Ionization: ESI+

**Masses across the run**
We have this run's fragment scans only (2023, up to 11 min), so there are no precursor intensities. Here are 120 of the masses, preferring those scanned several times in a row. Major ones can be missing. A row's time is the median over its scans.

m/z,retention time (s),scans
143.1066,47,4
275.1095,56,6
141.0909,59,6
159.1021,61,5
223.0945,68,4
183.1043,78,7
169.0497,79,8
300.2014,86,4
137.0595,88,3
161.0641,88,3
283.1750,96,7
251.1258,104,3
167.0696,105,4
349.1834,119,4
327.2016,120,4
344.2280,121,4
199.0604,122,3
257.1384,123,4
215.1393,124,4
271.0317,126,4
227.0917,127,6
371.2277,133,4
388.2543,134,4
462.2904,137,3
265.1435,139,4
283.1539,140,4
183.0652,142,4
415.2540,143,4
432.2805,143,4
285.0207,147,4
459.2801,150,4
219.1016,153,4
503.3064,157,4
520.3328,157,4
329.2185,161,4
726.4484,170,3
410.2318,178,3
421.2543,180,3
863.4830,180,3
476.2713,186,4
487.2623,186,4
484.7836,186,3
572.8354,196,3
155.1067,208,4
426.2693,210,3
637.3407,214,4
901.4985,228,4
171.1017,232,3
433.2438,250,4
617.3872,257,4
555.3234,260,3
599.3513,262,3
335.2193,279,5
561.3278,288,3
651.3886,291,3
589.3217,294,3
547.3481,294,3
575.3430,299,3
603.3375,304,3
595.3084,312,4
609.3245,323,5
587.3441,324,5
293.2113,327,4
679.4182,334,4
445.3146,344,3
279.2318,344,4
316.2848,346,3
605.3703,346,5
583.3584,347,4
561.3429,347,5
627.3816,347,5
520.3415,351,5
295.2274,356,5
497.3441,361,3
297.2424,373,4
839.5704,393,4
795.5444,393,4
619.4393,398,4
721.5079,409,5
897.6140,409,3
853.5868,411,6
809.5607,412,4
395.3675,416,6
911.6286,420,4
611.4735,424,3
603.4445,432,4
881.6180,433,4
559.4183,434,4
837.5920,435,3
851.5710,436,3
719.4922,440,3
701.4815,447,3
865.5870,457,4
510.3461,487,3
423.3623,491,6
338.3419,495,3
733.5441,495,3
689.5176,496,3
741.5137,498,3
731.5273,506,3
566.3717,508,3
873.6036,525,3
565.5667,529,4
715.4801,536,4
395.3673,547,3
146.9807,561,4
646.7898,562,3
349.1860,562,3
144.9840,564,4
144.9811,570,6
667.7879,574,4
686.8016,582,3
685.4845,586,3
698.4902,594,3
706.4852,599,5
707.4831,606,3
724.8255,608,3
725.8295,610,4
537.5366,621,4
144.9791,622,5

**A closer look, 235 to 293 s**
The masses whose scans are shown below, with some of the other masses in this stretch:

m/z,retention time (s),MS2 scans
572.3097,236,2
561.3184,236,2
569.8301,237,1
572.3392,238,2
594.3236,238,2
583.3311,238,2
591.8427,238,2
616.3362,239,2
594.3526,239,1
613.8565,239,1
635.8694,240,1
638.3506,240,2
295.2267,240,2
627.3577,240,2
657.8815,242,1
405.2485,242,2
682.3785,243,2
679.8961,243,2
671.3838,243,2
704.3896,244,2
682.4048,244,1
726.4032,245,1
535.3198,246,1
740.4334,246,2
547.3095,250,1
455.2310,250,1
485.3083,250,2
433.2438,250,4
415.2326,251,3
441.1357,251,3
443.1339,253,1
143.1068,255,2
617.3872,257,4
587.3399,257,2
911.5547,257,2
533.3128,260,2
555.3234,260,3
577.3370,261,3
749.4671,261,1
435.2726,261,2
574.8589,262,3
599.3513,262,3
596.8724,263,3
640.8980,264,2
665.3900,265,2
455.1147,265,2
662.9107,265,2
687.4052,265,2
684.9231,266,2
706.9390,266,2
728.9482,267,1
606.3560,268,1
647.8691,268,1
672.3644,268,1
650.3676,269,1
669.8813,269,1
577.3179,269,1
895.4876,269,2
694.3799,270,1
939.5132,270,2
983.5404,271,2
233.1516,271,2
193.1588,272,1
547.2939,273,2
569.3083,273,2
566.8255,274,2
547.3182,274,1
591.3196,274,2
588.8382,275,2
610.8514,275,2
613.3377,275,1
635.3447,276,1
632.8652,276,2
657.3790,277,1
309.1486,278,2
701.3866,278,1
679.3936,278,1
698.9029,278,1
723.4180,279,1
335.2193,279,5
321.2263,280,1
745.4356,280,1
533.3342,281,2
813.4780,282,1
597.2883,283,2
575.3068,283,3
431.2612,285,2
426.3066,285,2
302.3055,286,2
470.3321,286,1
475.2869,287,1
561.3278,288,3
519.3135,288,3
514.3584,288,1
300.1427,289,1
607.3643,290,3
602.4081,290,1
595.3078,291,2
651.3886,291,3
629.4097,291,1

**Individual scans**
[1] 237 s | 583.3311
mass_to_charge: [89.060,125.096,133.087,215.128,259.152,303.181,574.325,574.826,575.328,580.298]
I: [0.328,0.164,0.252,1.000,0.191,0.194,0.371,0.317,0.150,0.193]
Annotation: Tentative composition C27H51O13+.

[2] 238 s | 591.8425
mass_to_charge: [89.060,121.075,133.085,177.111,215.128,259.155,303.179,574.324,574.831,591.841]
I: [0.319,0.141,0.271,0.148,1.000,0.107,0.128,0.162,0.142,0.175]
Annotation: Fragments with one fitting formula: 121.075 C7H9N2+, 89.060 C4H9O2+. Often a marker: 89.060 (polyethylene glycol unit); isomers are possible.

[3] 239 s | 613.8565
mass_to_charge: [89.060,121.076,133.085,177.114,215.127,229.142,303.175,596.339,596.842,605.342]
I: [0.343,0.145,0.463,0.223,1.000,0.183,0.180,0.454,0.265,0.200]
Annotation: Fragments with one fitting formula: 121.076 C7H9N2+, 89.060 C4H9O2+. Often a marker: 89.060 (polyethylene glycol unit); isomers are possible.

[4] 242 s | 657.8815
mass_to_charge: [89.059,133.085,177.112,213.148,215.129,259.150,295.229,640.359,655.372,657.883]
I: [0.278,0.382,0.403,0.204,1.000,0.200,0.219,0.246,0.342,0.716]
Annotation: Fragments with one fitting formula: 89.059 C4H9O2+. Often a marker: 89.059 (polyethylene glycol unit); isomers are possible.

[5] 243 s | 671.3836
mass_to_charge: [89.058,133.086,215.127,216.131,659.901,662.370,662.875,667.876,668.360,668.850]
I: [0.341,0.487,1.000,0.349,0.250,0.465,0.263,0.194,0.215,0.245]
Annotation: Fragments with one fitting formula: 133.086 C6H13O3+. Often a marker: 133.086 (polyethylene glycol unit); isomers are possible.

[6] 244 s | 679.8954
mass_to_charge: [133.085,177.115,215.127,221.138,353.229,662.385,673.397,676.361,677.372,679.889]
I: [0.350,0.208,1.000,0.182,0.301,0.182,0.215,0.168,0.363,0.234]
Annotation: Unassigned.

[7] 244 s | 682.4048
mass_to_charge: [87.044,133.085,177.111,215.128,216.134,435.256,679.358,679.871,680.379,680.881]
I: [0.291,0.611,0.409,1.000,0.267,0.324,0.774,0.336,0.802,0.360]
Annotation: Fragments with one fitting formula: 87.044 C4H7O2+.

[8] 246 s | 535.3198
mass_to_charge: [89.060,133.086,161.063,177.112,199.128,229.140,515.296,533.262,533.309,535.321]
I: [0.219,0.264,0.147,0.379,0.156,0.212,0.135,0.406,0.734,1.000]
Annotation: Fragments with one fitting formula: 89.060 C4H9O2+. Often a marker: 89.060 (polyethylene glycol unit); isomers are possible.

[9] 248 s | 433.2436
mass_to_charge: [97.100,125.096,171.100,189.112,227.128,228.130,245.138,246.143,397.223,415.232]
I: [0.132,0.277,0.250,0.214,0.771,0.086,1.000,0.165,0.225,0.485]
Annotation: Tentative composition C21H37O9+.
Fragment ions: m/z 97.100 C7H13+; m/z 125.096 C8H13O+; m/z 189.112 C9H17O4+; m/z 227.128 C12H19O4+; m/z 245.138 C12H21O5+ loss of C9H16O4; m/z 397.223 C21H33O7+ loss of 2 H2O; m/z 415.232 C21H35O8+ loss of H2O

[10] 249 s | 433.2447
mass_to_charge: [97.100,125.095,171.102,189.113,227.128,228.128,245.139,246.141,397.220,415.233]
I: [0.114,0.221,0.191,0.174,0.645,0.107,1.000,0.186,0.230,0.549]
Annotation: Tentative composition C21H37O9+.
Fragment ions: m/z 125.095 C8H13O+; m/z 171.102 C9H15O3+; m/z 227.128 C12H19O4+; m/z 245.139 C12H21O5+ loss of C9H16O4; m/z 397.220 C21H33O7+ loss of 2 H2O; m/z 415.233 C21H35O8+ loss of H2O

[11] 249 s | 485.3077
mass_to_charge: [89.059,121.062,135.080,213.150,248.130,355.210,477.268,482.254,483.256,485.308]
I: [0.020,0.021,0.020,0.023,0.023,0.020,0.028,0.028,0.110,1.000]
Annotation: Fragments with one fitting formula: 135.080 C9H11O+, 89.059 C4H9O2+. Often a marker: 89.059 (polyethylene glycol unit); isomers are possible.

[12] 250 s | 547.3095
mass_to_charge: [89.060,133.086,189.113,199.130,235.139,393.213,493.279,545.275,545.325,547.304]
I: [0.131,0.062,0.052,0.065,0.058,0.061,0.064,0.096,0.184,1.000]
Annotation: Mass differences fit 3 H2O to 493.279. Fragments with one fitting formula: 89.060 C4H9O2+. Often a marker: 89.060 (polyethylene glycol unit); isomers are possible.

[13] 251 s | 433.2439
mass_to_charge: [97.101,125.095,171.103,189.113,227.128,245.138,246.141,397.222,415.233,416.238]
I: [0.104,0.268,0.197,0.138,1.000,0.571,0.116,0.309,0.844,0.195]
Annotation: Tentative composition C21H37O9+.
Fragment ions: m/z 97.101 C7H13+; m/z 125.095 C8H13O+; m/z 189.113 C9H17O4+; m/z 227.128 C12H19O4+; m/z 245.138 C12H21O5+ loss of C9H16O4; m/z 397.222 C21H33O7+ loss of 2 H2O; m/z 415.233 C21H35O8+ loss of H2O

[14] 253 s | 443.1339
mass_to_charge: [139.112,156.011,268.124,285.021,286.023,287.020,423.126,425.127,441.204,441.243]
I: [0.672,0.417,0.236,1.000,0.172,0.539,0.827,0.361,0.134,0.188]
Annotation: Mass differences fit HF to 423.126. Fragments with one fitting formula: 139.112 C9H15O+.

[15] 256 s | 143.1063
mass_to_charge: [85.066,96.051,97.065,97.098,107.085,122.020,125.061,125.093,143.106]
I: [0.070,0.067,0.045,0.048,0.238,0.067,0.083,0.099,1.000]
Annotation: The ion is C8H15O2+. A better scan would help confirm this.

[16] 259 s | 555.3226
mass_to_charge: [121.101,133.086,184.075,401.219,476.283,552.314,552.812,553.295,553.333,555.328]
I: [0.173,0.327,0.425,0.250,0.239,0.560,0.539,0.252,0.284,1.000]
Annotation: Fragments with one fitting formula: 133.086 C6H13O3+, 121.101 C9H13+. Often a marker: 133.086 (polyethylene glycol unit); isomers are possible.

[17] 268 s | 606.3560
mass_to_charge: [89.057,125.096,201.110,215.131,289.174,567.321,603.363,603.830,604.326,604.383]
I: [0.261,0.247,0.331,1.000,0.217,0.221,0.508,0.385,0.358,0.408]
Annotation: Fragments with one fitting formula: 125.096 C8H13O+.

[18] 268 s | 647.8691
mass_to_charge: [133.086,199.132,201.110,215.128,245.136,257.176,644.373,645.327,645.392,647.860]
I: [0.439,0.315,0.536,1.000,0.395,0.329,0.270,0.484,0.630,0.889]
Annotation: Fragments with one fitting formula: 133.086 C6H13O3+. Often a marker: 133.086 (polyethylene glycol unit); isomers are possible.

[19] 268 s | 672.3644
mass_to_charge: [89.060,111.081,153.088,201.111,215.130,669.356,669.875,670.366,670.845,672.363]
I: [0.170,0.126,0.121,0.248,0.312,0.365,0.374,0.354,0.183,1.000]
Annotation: Fragments with one fitting formula: 111.081 C7H11O+, 89.060 C4H9O2+. Often a marker: 89.060 (polyethylene glycol unit); isomers are possible.

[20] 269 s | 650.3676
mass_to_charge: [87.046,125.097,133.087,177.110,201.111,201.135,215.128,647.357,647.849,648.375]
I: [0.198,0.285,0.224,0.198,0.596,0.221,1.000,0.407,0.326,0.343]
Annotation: Fragments with one fitting formula: 133.087 C6H13O3+, 125.097 C8H13O+. Often a marker: 133.087 (polyethylene glycol unit); isomers are possible.

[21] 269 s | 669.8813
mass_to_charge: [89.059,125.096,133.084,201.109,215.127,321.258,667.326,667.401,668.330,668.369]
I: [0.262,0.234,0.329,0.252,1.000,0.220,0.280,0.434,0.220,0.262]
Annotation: Fragments with one fitting formula: 125.096 C8H13O+, 89.059 C4H9O2+. Often a marker: 89.059 (polyethylene glycol unit); isomers are possible.

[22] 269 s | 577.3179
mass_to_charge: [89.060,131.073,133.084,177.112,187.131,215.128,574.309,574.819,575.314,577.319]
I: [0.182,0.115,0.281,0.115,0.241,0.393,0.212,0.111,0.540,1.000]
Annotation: Fragments with one fitting formula: 89.060 C4H9O2+. Often a marker: 89.060 (polyethylene glycol unit); isomers are possible.

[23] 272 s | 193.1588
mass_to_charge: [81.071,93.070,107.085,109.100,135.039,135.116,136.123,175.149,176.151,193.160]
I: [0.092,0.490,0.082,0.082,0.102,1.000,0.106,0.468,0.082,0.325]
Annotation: Likely formula C13H20O ([M+H]+, ion C13H21O+). A better scan would help confirm this.
Ranked candidates for C13H20O [M+H]+: 1-(3-methyl-6-prop-1-en-2-ylcyclohex-2-en-1-yl)propan-2-one, C=C(C)C1CCC(C)=CC1CC(C)=O, p=0.08; CC(=O)CCC1=C(C)C=CCC1(C)C, p=0.07; something else, p=0.85
Fragment ions: m/z 93.070 C7H9+ loss of C6H12O; m/z 107.085 C8H11+ loss of C5H10O; m/z 109.100 C8H13+ loss of C5H8O; m/z 135.116 C10H15+ loss of C3H6O; m/z 175.149 C13H19+ loss of H2O; m/z 193.160 C13H21O+ (precursor)

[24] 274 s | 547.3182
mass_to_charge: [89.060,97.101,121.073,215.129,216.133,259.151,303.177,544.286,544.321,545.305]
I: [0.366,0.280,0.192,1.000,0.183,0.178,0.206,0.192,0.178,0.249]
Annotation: Fragments with one fitting formula: 97.101 C7H13+, 89.060 C4H9O2+. Often a marker: 89.060 (polyethylene glycol unit); isomers are possible.

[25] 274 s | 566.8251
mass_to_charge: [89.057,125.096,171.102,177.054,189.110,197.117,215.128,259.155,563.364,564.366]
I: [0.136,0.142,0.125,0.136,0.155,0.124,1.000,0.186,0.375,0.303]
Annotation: Fragments with one fitting formula: 171.102 C9H15O3+, 125.096 C8H13O+.

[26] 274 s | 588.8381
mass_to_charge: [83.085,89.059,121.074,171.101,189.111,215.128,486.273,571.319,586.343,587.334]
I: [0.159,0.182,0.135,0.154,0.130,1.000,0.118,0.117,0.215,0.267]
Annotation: Fragments with one fitting formula: 89.059 C4H9O2+. Often a marker: 89.059 (polyethylene glycol unit); isomers are possible.

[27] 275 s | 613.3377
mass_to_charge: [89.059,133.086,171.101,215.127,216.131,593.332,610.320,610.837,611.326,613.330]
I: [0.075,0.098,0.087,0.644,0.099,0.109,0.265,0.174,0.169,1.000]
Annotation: Mass differences fit HF to 593.332. Fragments with one fitting formula: 133.086 C6H13O3+, 89.059 C4H9O2+. Often a marker: 133.086 (polyethylene glycol unit); isomers are possible.

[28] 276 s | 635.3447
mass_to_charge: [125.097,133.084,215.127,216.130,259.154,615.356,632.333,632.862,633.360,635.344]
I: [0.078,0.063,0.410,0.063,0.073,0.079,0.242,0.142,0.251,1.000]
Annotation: Fragments with one fitting formula: 125.097 C8H13O+.

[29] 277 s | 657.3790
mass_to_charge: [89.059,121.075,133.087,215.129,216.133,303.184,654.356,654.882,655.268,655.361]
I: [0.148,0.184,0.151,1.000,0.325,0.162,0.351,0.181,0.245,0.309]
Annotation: Fragments with one fitting formula: 89.059 C4H9O2+.

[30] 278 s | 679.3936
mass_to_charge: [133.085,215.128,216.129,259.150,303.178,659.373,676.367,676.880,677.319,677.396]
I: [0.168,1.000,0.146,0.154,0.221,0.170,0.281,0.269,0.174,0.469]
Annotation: No annotation.

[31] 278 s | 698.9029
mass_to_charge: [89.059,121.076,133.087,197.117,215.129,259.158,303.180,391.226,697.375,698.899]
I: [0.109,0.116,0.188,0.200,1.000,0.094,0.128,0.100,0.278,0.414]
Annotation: Fragments with one fitting formula: 121.076 C7H9N2+.

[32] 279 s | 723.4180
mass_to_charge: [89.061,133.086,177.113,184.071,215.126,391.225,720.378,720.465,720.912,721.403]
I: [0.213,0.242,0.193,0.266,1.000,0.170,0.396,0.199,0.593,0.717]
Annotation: Fragments with one fitting formula: 133.086 C6H13O3+. Often a marker: 133.086 (polyethylene glycol unit); isomers are possible.

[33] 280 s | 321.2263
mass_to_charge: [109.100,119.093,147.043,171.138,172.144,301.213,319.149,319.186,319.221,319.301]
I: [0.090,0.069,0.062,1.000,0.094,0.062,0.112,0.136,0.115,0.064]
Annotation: Tentative composition C16H33O6+. A better scan would help confirm this.
Ranked candidates for C16H32O6 [M+H]+: 2-[2-[2-(2-hydroxyethoxy)ethoxy]ethoxy]ethyl octanoate, CCCCCCCC(=O)OCCOCCOCCOCCO, p=0.15; CCCCC(CC)C(=O)OCCOCCOCCOCCO, p=0.05; something else, p=0.80
Fragment ions: m/z 109.100 C8H13+; m/z 171.138 C10H19O2+ loss of C6H14O4

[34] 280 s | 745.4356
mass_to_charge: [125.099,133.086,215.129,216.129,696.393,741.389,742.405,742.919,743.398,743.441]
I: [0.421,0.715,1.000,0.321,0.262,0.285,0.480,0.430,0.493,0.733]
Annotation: Fragments with one fitting formula: 133.086 C6H13O3+. Often a marker: 133.086 (polyethylene glycol unit); isomers are possible.

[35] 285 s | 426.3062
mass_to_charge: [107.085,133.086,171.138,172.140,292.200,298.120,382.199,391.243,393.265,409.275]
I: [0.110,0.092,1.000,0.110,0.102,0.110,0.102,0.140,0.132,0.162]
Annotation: Likely formula C20H40O8 ([M+NH4]+, ion C20H44NO8+). A better scan would help confirm this.
Ranked candidates for C20H40O8 [M+NH4]+: CCCCCCCC(=O)OCCOCCOCCOCCOCCOCCO, p=0.29; CCCCC(CC)C(=O)OCCOCCOCCOCCOCCOCCO, p=0.24; something else, p=0.47
Fragment ions: m/z 107.085 C8H11+; m/z 133.086 C6H13O3+; m/z 171.138 C10H19O2+

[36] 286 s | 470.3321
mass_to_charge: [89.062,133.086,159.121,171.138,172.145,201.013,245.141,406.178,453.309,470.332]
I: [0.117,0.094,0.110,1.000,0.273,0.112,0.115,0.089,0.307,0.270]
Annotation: Likely formula C22H44O9 ([M+NH4]+, ion C22H48NO9+). Class: Fatty Acyls. A better scan would help confirm this.
Ranked candidates for C22H44O9 [M+NH4]+: CCCCCCCC(=O)OCCOCCOCCOCCOCCOCCOCCO, p=0.44; CCCCC(CC)C(=O)OCCOCCOCCOCCOCCOCCOCCO, p=0.22; something else, p=0.34
Fragment ions: m/z 133.086 C6H13O3+; m/z 171.138 C10H19O2+; m/z 245.141 C15H19NO2+•; m/z 470.332 C22H48NO9+ (precursor)

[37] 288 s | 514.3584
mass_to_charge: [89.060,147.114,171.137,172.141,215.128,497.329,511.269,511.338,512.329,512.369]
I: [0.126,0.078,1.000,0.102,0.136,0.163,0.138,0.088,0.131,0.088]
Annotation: Likely formula C24H48O10 ([M+NH4]+, ion C24H52NO10+). Class: Fatty Acyls. A better scan would help confirm this.
Ranked candidates for C24H48O10 [M+NH4]+: CCCCCCCC(=O)OCCOCCOCCOCCOCCOCCOCCOCCO, p=0.38; CCCCC(CC)C(=O)OCCOCCOCCOCCOCCOCCOCCOCCO, p=0.21; something else, p=0.41
Fragment ions: m/z 89.060 C4H9O2+; m/z 171.137 C10H19O2+; m/z 215.128 C11H19O4+

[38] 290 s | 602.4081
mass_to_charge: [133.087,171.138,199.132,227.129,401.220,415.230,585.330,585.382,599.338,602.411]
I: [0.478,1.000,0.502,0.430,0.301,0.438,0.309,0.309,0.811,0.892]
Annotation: Tentative composition C28H60NO12+. A better scan would help confirm this.

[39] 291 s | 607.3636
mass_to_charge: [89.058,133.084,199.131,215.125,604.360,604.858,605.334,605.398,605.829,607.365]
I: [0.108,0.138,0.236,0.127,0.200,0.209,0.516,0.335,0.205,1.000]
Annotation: Tentative composition C28H56NaO12+. Another ion of the same compound would help confirm this. Much of the strong signal is not assigned to this ion.

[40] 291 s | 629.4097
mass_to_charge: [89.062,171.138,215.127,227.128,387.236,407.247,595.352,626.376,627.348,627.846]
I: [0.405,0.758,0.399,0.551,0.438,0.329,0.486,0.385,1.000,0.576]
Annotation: Tentative composition C30H61O13+. A better scan would help confirm this. Much of the strong signal is not assigned to this ion.

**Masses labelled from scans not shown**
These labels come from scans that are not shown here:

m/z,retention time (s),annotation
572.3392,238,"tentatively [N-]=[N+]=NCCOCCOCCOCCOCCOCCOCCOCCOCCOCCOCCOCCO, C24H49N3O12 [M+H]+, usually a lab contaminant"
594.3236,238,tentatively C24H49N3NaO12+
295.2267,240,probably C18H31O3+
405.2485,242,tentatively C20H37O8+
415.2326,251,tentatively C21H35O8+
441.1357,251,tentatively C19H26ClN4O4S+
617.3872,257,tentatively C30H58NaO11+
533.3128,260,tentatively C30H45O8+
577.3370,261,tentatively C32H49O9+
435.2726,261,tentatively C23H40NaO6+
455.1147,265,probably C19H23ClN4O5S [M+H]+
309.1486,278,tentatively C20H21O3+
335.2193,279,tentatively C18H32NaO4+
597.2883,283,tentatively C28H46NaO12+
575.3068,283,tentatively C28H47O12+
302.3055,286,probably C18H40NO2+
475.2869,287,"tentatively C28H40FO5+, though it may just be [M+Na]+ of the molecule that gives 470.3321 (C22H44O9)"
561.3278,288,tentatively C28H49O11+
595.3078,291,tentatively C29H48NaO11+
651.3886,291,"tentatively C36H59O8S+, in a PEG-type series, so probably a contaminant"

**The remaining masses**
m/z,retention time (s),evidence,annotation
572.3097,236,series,"likely a PEG-type polymer or detergent, one of a series 44.026 Da apart in neutral mass"
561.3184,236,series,"likely a PEG-type polymer or detergent, one of a series 44.026 Da apart in neutral mass"
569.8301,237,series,"likely a PEG-type polymer or detergent, one of a series 44.026 Da apart in neutral mass"
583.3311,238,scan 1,"tentatively C27H51O13+, in a PEG-type series, so probably a contaminant"
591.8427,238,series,"likely a PEG-type polymer or detergent, one of a series 44.026 Da apart in neutral mass"
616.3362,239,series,"likely a PEG-type polymer or detergent, one of a series 44.026 Da apart in neutral mass"
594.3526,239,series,"likely a PEG-type polymer or detergent, one of a series 44.026 Da apart in neutral mass"
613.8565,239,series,"likely a PEG-type polymer or detergent, one of a series 44.026 Da apart in neutral mass"
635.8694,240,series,"likely a PEG-type polymer or detergent, one of a series 44.026 Da apart in neutral mass"
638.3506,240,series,"likely a PEG-type polymer or detergent, one of a series 44.026 Da apart in neutral mass"
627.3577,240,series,"likely a PEG-type polymer or detergent, one of a series 44.026 Da apart in neutral mass"
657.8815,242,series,"likely a PEG-type polymer or detergent, one of a series 44.026 Da apart in neutral mass"
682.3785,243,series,"likely a PEG-type polymer or detergent, one of a series 44.026 Da apart in neutral mass"
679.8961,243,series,"likely a PEG-type polymer or detergent, one of a series 44.026 Da apart in neutral mass"
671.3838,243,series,"likely a PEG-type polymer or detergent, one of a series 44.026 Da apart in neutral mass"
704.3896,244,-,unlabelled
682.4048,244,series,"likely a PEG-type polymer or detergent, one of a series 44.026 Da apart in neutral mass"
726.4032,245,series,"likely a PEG-type polymer or detergent, one of a series 44.026 Da apart in neutral mass"
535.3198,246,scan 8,unlabelled
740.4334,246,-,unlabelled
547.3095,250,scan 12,unlabelled
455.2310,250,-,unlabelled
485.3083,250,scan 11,unlabelled
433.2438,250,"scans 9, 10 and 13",tentatively C21H37O9+
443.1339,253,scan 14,unlabelled
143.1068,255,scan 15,probably C8H15O2+
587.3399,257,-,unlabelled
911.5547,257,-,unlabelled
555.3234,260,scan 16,unlabelled
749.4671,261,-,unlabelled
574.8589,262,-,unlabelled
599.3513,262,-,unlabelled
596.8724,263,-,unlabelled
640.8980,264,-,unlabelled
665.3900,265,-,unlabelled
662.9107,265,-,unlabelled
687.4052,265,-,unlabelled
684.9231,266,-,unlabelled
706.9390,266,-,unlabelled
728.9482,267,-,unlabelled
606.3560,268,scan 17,unlabelled
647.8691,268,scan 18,unlabelled
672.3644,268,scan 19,unlabelled
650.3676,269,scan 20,unlabelled
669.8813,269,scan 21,unlabelled
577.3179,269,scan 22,unlabelled
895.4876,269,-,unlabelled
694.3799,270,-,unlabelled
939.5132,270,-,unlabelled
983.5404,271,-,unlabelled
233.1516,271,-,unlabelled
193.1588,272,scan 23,probably C13H20O [M+H]+
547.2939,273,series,"likely a PEG-type polymer or detergent, one of a series 44.026 Da apart in neutral mass"
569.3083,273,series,"likely a PEG-type polymer or detergent, one of a series 44.026 Da apart in neutral mass"
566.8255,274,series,"likely a PEG-type polymer or detergent, one of a series 44.026 Da apart in neutral mass"
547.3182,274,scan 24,unlabelled
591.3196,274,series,"likely a PEG-type polymer or detergent, one of a series 44.026 Da apart in neutral mass"
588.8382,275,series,"likely a PEG-type polymer or detergent, one of a series 44.026 Da apart in neutral mass"
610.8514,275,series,"likely a PEG-type polymer or detergent, one of a series 44.026 Da apart in neutral mass"
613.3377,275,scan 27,unlabelled
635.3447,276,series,"likely a PEG-type polymer or detergent, one of a series 44.026 Da apart in neutral mass"
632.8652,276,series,"likely a PEG-type polymer or detergent, one of a series 44.026 Da apart in neutral mass"
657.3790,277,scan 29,unlabelled
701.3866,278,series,"likely a PEG-type polymer or detergent, one of a series 44.026 Da apart in neutral mass"
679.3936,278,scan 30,unlabelled
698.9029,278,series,"likely a PEG-type polymer or detergent, one of a series 44.026 Da apart in neutral mass"
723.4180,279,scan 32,unlabelled
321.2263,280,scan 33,tentatively C16H33O6+
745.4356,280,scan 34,unlabelled
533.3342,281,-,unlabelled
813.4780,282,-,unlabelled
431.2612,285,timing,"probably [M+Na]+ of the molecule that gives 426.3066 (C20H40O8), in a PEG-type series, so probably a contaminant"
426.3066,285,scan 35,"probably C20H40O8 [M+NH4]+, in a PEG-type series, so probably a contaminant"
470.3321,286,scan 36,"probably C22H44O9 [M+NH4]+, in a PEG-type series, so probably a contaminant"
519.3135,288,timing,"probably [M+Na]+ of the molecule that gives 514.3584 (C24H48O10), in a PEG-type series, so probably a contaminant"
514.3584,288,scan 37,"probably C24H48O10 [M+NH4]+, in a PEG-type series, so probably a contaminant"
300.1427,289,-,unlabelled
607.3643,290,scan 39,"tentatively C28H56NaO12+ (the spectrum may be mixed), in a PEG-type series, so probably a contaminant"
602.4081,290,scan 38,"tentatively C28H60NO12+, in a PEG-type series, so probably a contaminant"
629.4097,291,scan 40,tentatively C30H61O13+ (the spectrum may be mixed)

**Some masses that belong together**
- At 285 s, 2 masses probably come from one molecule, C20H40O8, in a PEG-type series, so probably a contaminant: 426.3066 [M+NH4]+ and 431.2612 [M+Na]+.
- At 288 s, 2 masses probably come from one molecule, C24H48O10, in a PEG-type series, so probably a contaminant: 514.3584 [M+NH4]+ and 519.3135 [M+Na]+.